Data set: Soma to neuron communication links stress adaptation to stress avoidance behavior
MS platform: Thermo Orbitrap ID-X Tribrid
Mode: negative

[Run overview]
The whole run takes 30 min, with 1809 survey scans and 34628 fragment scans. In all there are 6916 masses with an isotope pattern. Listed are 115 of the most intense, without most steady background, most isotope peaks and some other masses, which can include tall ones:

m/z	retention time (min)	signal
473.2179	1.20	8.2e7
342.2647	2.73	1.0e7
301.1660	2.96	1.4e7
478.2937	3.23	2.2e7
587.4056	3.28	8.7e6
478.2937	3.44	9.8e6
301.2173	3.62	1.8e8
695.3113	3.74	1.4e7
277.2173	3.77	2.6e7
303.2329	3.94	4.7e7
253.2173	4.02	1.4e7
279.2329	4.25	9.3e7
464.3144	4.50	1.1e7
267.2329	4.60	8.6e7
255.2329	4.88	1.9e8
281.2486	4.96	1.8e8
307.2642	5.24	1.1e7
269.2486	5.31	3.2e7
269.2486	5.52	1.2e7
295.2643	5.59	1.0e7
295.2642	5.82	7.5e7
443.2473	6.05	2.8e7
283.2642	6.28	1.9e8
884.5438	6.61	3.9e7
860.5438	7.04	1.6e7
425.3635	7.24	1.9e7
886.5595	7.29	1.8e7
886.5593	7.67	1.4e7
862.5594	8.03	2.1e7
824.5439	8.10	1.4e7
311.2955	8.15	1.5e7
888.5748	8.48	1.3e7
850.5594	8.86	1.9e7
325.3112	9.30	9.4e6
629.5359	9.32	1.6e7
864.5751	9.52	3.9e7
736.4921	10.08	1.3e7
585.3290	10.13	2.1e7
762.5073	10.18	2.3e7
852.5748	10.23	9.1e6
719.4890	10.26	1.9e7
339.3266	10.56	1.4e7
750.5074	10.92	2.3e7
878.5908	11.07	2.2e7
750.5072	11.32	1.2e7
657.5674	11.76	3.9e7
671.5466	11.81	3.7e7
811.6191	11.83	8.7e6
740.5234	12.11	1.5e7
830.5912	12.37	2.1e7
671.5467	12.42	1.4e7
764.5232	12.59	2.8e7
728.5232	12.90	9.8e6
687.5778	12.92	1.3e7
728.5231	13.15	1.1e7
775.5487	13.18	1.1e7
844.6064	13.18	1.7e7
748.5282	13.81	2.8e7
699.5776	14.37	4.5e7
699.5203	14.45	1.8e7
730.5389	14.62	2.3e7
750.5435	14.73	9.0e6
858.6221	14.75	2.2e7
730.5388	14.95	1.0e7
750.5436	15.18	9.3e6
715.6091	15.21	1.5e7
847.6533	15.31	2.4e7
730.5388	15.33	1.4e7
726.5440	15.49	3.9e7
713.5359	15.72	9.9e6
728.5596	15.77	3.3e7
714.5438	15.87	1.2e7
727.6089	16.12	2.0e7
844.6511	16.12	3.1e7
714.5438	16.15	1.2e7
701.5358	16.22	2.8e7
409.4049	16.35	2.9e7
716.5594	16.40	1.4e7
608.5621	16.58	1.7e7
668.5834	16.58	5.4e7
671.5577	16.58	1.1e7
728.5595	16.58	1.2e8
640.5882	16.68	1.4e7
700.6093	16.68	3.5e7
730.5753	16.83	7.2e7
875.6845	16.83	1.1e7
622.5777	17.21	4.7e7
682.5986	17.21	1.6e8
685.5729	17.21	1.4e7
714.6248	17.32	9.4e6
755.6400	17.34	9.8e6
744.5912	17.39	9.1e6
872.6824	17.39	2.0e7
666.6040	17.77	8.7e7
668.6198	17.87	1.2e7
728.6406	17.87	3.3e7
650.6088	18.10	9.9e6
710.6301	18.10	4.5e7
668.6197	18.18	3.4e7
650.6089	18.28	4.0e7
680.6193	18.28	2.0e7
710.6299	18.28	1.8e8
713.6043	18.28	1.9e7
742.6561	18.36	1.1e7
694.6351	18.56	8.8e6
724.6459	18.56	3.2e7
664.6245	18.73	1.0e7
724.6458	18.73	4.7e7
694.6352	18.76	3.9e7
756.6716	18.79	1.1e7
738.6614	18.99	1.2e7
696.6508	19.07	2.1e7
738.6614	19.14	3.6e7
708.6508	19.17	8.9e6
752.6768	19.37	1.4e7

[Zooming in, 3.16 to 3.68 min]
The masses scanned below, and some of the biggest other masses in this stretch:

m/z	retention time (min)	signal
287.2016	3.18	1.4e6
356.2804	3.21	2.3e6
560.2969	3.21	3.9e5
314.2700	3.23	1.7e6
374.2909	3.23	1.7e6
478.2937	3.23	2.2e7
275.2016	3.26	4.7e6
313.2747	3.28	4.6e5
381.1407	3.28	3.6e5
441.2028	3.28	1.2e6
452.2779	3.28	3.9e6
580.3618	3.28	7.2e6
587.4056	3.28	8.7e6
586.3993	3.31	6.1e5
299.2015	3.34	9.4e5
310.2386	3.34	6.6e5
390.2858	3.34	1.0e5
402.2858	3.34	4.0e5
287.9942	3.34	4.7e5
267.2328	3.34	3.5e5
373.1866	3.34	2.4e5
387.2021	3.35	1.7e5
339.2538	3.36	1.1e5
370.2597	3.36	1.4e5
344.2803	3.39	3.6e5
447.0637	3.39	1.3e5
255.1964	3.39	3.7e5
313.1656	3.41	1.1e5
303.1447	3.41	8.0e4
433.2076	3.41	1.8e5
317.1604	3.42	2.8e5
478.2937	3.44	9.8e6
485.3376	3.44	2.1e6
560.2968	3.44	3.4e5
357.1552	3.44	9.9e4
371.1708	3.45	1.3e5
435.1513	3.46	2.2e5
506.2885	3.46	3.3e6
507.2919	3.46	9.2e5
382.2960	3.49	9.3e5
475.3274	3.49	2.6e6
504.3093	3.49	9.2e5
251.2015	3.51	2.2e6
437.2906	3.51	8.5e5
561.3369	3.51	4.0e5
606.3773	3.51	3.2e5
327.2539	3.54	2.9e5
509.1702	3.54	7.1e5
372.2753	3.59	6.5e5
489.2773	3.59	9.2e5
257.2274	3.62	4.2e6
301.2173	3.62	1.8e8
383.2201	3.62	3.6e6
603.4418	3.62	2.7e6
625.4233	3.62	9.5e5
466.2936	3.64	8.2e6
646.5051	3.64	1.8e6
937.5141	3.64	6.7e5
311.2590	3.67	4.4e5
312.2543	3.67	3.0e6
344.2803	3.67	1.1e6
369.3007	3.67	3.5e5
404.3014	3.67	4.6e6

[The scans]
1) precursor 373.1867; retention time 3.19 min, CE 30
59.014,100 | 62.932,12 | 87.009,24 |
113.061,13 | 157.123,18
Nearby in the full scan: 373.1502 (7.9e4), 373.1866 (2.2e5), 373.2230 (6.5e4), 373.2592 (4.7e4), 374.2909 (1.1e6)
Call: Ion formula probably C18H29O8-.
Peak assignments: 157.123 C9H17O2-; 113.061 C6H9O2-; 87.009 C3H3O3-; 59.014 C2H3O2-

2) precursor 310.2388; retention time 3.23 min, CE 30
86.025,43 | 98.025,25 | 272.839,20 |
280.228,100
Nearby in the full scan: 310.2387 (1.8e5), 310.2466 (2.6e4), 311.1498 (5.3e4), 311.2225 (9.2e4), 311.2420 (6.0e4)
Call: Ion C18H32NO3-, likely [M-H]- of C18H33NO3; structure open.
Structure candidates for C18H33NO3 [M-H]-, most likely first: 0.08 CCCCCCCCCCCCC=CC1OC(=O)NC1CO (in silico); 0.04 C14-homoserine lactone, CCCCCCCCCCCCCC(=O)NC1CCOC1=O; 0.88 other
Peak assignments: 280.228 C17H30NO2-; 98.025 C4H4NO2-; 86.025 C3H4NO2-

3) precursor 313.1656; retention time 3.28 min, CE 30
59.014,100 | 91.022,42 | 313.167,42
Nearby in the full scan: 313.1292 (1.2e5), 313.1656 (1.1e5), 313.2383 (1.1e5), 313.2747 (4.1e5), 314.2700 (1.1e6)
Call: The ion is C16H25O6-. This scan alone may not settle the call. The spectrum may be mixed.
Structure candidates for C15H24O4 [M+HCOO]-, most likely first: 0.21 CC1CCC2C(C)COC3OC4(C)CCC1C32OO4; 0.03 Peribysin P, C=C(CO)C12OC1C1(C)C(C)CCCC1C(O)C2O; 0.76 other
Peak assignments: 313.167 C16H25O6- (precursor); 59.014 C2H3O2-

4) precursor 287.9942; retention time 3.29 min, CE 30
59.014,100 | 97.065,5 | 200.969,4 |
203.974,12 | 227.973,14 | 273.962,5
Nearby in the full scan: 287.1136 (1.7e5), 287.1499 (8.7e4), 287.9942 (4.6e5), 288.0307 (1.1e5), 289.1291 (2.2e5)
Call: Neutral losses: C2H4O2 to 227.973. Tentative formulas, best first: C8H8N3O5P2- 0.55; C6H11NO8PS- 0.11. If right, neutral C8H9N3O5P2, [M-H]-. Assuming C8H8N3O5P2-: assigned product ions: 227.973 C6H4N3O3P2-, 203.974 C4H4N3O3P2-, 59.014 C2H3O2-. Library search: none.

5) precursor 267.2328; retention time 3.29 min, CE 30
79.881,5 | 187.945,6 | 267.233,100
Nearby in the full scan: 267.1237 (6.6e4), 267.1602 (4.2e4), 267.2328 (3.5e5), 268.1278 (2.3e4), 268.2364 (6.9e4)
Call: Ion formula probably C17H31O2-. This ion alone may not settle the call.

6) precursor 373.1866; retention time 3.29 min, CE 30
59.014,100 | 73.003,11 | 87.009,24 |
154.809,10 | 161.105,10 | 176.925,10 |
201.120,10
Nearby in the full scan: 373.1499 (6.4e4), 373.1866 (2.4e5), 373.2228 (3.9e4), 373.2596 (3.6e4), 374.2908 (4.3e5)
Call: Ion formula probably C18H29O8-.
Peak assignments: 87.009 C3H3O3-; 59.014 C2H3O2-

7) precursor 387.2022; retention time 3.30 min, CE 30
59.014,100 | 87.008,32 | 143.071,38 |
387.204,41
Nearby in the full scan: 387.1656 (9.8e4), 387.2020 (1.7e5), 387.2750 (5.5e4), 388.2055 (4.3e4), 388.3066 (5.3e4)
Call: Ion formula probably C19H31O8-. The spectrum may be mixed.
Peak assignments: 387.204 C19H31O8- (precursor); 143.071 C7H11O3-; 87.008 C3H3O3-; 59.014 C2H3O2-

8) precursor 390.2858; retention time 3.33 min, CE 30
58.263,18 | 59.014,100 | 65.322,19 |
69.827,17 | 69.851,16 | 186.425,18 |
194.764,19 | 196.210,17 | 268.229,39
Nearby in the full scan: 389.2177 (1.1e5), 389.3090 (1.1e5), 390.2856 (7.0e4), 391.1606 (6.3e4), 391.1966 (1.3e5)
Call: The ion is C20H40NO6-. The spectrum may be mixed.
Peak assignments: 268.229 C16H30NO2-; 59.014 C2H3O2-

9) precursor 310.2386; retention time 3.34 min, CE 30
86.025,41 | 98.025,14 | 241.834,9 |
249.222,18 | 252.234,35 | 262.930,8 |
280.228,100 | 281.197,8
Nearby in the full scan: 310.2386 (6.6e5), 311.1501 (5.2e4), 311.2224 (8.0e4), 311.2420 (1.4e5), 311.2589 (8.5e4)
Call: The ion is C18H32NO3-.
Peak assignments: 280.228 C17H30NO2-; 252.234 C16H30NO-; 249.222 C17H29O-; 98.025 C4H4NO2-; 86.025 C3H4NO2-

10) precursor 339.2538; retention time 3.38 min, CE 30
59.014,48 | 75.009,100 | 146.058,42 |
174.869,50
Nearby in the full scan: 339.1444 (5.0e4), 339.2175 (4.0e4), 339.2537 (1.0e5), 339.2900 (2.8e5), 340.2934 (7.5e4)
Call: The ion is C20H35O4-.
Peak assignments: 75.009 C2H3O3-; 59.014 C2H3O2-

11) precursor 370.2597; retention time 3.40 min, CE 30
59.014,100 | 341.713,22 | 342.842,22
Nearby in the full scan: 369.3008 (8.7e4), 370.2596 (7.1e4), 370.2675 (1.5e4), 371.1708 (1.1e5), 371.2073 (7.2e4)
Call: The ion is C20H36NO5-.
Peak assignments: 59.014 C2H3O2-

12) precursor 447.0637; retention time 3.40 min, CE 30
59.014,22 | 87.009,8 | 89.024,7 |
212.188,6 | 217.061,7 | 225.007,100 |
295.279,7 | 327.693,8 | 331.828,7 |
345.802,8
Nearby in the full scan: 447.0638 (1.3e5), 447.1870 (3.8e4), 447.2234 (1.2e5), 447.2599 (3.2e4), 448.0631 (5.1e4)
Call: No formula scored well. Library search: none. The spectrum may be mixed.

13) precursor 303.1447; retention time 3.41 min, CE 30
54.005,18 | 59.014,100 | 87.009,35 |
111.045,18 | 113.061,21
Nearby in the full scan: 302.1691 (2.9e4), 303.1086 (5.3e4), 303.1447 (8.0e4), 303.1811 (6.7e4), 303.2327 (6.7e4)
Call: The ion is C14H23O7-.
Peak assignments: 113.061 C6H9O2-; 111.045 C6H7O2-; 87.009 C3H3O3-; 59.014 C2H3O2-

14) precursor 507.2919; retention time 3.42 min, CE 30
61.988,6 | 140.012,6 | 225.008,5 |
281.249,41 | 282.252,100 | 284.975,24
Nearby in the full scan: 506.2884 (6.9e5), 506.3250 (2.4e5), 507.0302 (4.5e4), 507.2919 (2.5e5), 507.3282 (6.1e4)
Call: The ion is C24H45NO8P-. The selected precursor is its M+1 isotope peak.

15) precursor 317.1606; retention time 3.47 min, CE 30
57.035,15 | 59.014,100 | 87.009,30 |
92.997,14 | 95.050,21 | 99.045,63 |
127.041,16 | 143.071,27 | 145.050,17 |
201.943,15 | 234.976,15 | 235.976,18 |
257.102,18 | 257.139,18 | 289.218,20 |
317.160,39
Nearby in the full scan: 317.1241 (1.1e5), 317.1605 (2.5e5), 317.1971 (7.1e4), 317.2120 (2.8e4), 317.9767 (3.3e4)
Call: Ion formula probably C15H25O7-.
Peak assignments: 317.160 C15H25O7- (precursor); 257.139 C13H21O5-; 257.102 C12H17O6-; 145.050 C6H9O4-; 143.071 C7H11O3-; 127.041 C6H7O3-; 99.045 C5H7O2-; 95.050 C6H7O-; 87.009 C3H3O3-; 59.014 C2H3O2-; 57.035 C3H5O-

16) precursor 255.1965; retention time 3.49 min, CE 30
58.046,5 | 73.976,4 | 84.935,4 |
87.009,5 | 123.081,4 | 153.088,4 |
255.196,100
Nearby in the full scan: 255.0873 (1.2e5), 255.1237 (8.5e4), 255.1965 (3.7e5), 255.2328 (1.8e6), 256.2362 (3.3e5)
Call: The ion is C15H27O3-. This scan alone may not settle the call. The spectrum may be mixed.

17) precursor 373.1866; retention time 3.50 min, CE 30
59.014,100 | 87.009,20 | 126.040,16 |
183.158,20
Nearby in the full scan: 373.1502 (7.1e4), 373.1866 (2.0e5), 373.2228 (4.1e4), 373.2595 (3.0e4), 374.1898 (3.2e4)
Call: Ion formula probably C18H29O8-.
Peak assignments: 87.009 C3H3O3-; 59.014 C2H3O2-

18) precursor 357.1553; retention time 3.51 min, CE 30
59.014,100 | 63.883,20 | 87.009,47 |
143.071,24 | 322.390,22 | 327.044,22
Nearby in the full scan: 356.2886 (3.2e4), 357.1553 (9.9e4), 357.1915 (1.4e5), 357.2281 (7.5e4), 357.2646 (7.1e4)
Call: The ion is C17H25O8-. This scan alone may not settle the call. The spectrum may be mixed.
Peak assignments: 143.071 C7H11O3-; 87.009 C3H3O3-; 59.014 C2H3O2-

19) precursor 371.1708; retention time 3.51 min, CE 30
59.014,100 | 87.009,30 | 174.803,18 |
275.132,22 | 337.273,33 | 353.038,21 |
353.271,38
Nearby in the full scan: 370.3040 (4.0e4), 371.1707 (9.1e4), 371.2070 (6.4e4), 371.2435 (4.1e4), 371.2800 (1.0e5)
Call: Ion formula probably C18H27O8-. This scan alone may not settle the call. The spectrum may be mixed.

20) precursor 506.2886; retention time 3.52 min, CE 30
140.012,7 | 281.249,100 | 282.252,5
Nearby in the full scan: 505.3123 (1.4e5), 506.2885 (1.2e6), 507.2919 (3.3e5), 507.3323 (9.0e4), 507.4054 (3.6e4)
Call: Ion C24H45NO8P-, likely [M-H]- of C24H46NO8P; structure open. Class: Glycerophospholipids.
Structure candidates for C24H46NO8P [M-H]-, most likely first: 0.15 CCCCCCCCC=CCCCCCCCC(=O)OCC(COP(=O)(O)OCCN)OC=O (in silico); 0.08 CCCCCCCCC=CCCCCCCCC(=O)OC(COC=O)COP(=O)(O)OCCN (in silico); 0.77 other
Peak assignments: 281.249 C18H33O2-; 140.012 C2H7NO4P-

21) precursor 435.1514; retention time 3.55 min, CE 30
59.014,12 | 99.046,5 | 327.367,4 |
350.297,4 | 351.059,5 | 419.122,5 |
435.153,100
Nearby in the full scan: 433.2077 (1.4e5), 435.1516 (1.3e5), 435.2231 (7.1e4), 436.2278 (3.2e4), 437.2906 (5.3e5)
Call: Ion formula probably C18H27O12-. This scan alone may not settle the call.

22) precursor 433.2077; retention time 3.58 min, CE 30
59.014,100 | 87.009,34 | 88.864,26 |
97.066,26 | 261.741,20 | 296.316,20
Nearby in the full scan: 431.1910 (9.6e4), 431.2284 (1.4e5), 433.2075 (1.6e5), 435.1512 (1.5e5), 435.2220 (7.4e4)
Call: The ion is C20H33O10-.
Peak assignments: 97.066 C6H9O-; 87.009 C3H3O3-; 59.014 C2H3O2-

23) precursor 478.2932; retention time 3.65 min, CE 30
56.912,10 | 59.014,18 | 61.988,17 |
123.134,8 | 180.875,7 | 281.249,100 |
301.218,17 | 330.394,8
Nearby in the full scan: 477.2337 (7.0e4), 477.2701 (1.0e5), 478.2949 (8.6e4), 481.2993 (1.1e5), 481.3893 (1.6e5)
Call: The ion is C23H45NO7P-. Class: Glycerophospholipids.
Peak assignments: 301.218 C20H29O2-; 281.249 C18H33O2-; 59.014 C2H3O2-

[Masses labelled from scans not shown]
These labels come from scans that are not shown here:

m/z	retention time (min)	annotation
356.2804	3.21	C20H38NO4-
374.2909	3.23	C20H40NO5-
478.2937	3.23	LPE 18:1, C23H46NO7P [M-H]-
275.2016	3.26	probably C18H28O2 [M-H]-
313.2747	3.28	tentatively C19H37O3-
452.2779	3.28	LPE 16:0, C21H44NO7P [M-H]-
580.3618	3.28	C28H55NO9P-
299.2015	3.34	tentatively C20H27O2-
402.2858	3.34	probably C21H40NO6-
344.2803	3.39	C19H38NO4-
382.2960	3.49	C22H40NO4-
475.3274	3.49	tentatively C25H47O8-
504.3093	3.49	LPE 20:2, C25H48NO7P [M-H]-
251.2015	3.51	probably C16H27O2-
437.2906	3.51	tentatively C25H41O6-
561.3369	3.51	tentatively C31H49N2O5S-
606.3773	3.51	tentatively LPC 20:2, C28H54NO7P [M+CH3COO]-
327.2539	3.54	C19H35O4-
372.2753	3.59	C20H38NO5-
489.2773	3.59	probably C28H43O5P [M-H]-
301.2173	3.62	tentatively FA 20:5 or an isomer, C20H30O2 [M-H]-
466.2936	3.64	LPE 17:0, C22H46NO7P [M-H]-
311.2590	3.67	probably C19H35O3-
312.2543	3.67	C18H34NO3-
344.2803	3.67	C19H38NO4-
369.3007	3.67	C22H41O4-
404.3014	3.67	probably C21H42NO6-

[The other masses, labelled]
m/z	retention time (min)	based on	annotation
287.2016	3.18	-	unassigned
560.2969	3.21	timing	probably [M-H+CH3COONa]- of the molecule that gives 478.2937 (LPE 18:1)
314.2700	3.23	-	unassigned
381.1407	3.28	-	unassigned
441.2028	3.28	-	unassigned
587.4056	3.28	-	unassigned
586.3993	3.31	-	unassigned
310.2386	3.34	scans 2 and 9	probably C18H33NO3 [M-H]-
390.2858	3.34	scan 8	C20H40NO6- (the spectrum may be mixed)
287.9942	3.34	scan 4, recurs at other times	unassigned (perhaps background, or a peak's tail)
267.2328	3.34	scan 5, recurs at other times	tentatively C17H31O2- (perhaps background, or a peak's tail)
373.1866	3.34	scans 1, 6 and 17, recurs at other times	tentatively C18H29O8- (perhaps background, or a peak's tail)
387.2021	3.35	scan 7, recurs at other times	tentatively C19H31O8- (the spectrum may be mixed) (perhaps background, or a peak's tail)
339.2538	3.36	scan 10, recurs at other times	C20H35O4- (perhaps background, or a peak's tail)
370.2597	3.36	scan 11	C20H36NO5-
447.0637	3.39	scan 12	unassigned
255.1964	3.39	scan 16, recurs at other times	probably C15H27O3- (the spectrum may be mixed) (perhaps background, or a peak's tail)
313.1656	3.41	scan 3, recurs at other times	probably C16H25O6- (the spectrum may be mixed) (perhaps background, or a peak's tail)
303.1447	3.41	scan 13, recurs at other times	C14H23O7- (perhaps background, or a peak's tail)
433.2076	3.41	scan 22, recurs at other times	C20H33O10- (perhaps background, or a peak's tail)
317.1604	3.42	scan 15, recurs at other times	tentatively C15H25O7- (perhaps background, or a peak's tail)
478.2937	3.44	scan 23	C23H45NO7P-
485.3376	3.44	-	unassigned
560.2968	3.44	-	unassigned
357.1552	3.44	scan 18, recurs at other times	probably C17H25O8- (the spectrum may be mixed) (perhaps background, or a peak's tail)
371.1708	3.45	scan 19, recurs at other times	tentatively C18H27O8- (the spectrum may be mixed) (perhaps background, or a peak's tail)
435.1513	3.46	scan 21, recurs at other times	tentatively C18H27O12- (perhaps background, or a peak's tail)
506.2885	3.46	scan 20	probably C24H46NO8P [M-H]-
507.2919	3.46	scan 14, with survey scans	probably an isotope peak of 506.2885
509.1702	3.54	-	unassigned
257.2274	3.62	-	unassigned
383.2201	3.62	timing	probably [M-H+CH3COONa]- of the molecule that gives 301.2173 (tentatively FA 20:5 or an isomer)
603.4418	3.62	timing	probably [2M-H]- of the molecule that gives 301.2173 (tentatively FA 20:5 or an isomer)
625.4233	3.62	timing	probably [2M+Na-2H]- of the molecule that gives 301.2173 (tentatively FA 20:5 or an isomer)
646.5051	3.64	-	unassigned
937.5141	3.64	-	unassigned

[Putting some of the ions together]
- At 3.23 min, 2 masses probably come from one molecule, LPE 18:1 (C23H46NO7P): 478.2937 [M-H]- and 560.2969 [M-H+CH3COONa]-.
- At 3.62 min, 4 masses probably come from one molecule, tentatively FA 20:5 or an isomer (C20H30O2): 301.2173 [M-H]-, 383.2201 [M-H+CH3COONa]-, 603.4418 [2M-H]- and 625.4233 [2M+Na-2H]-.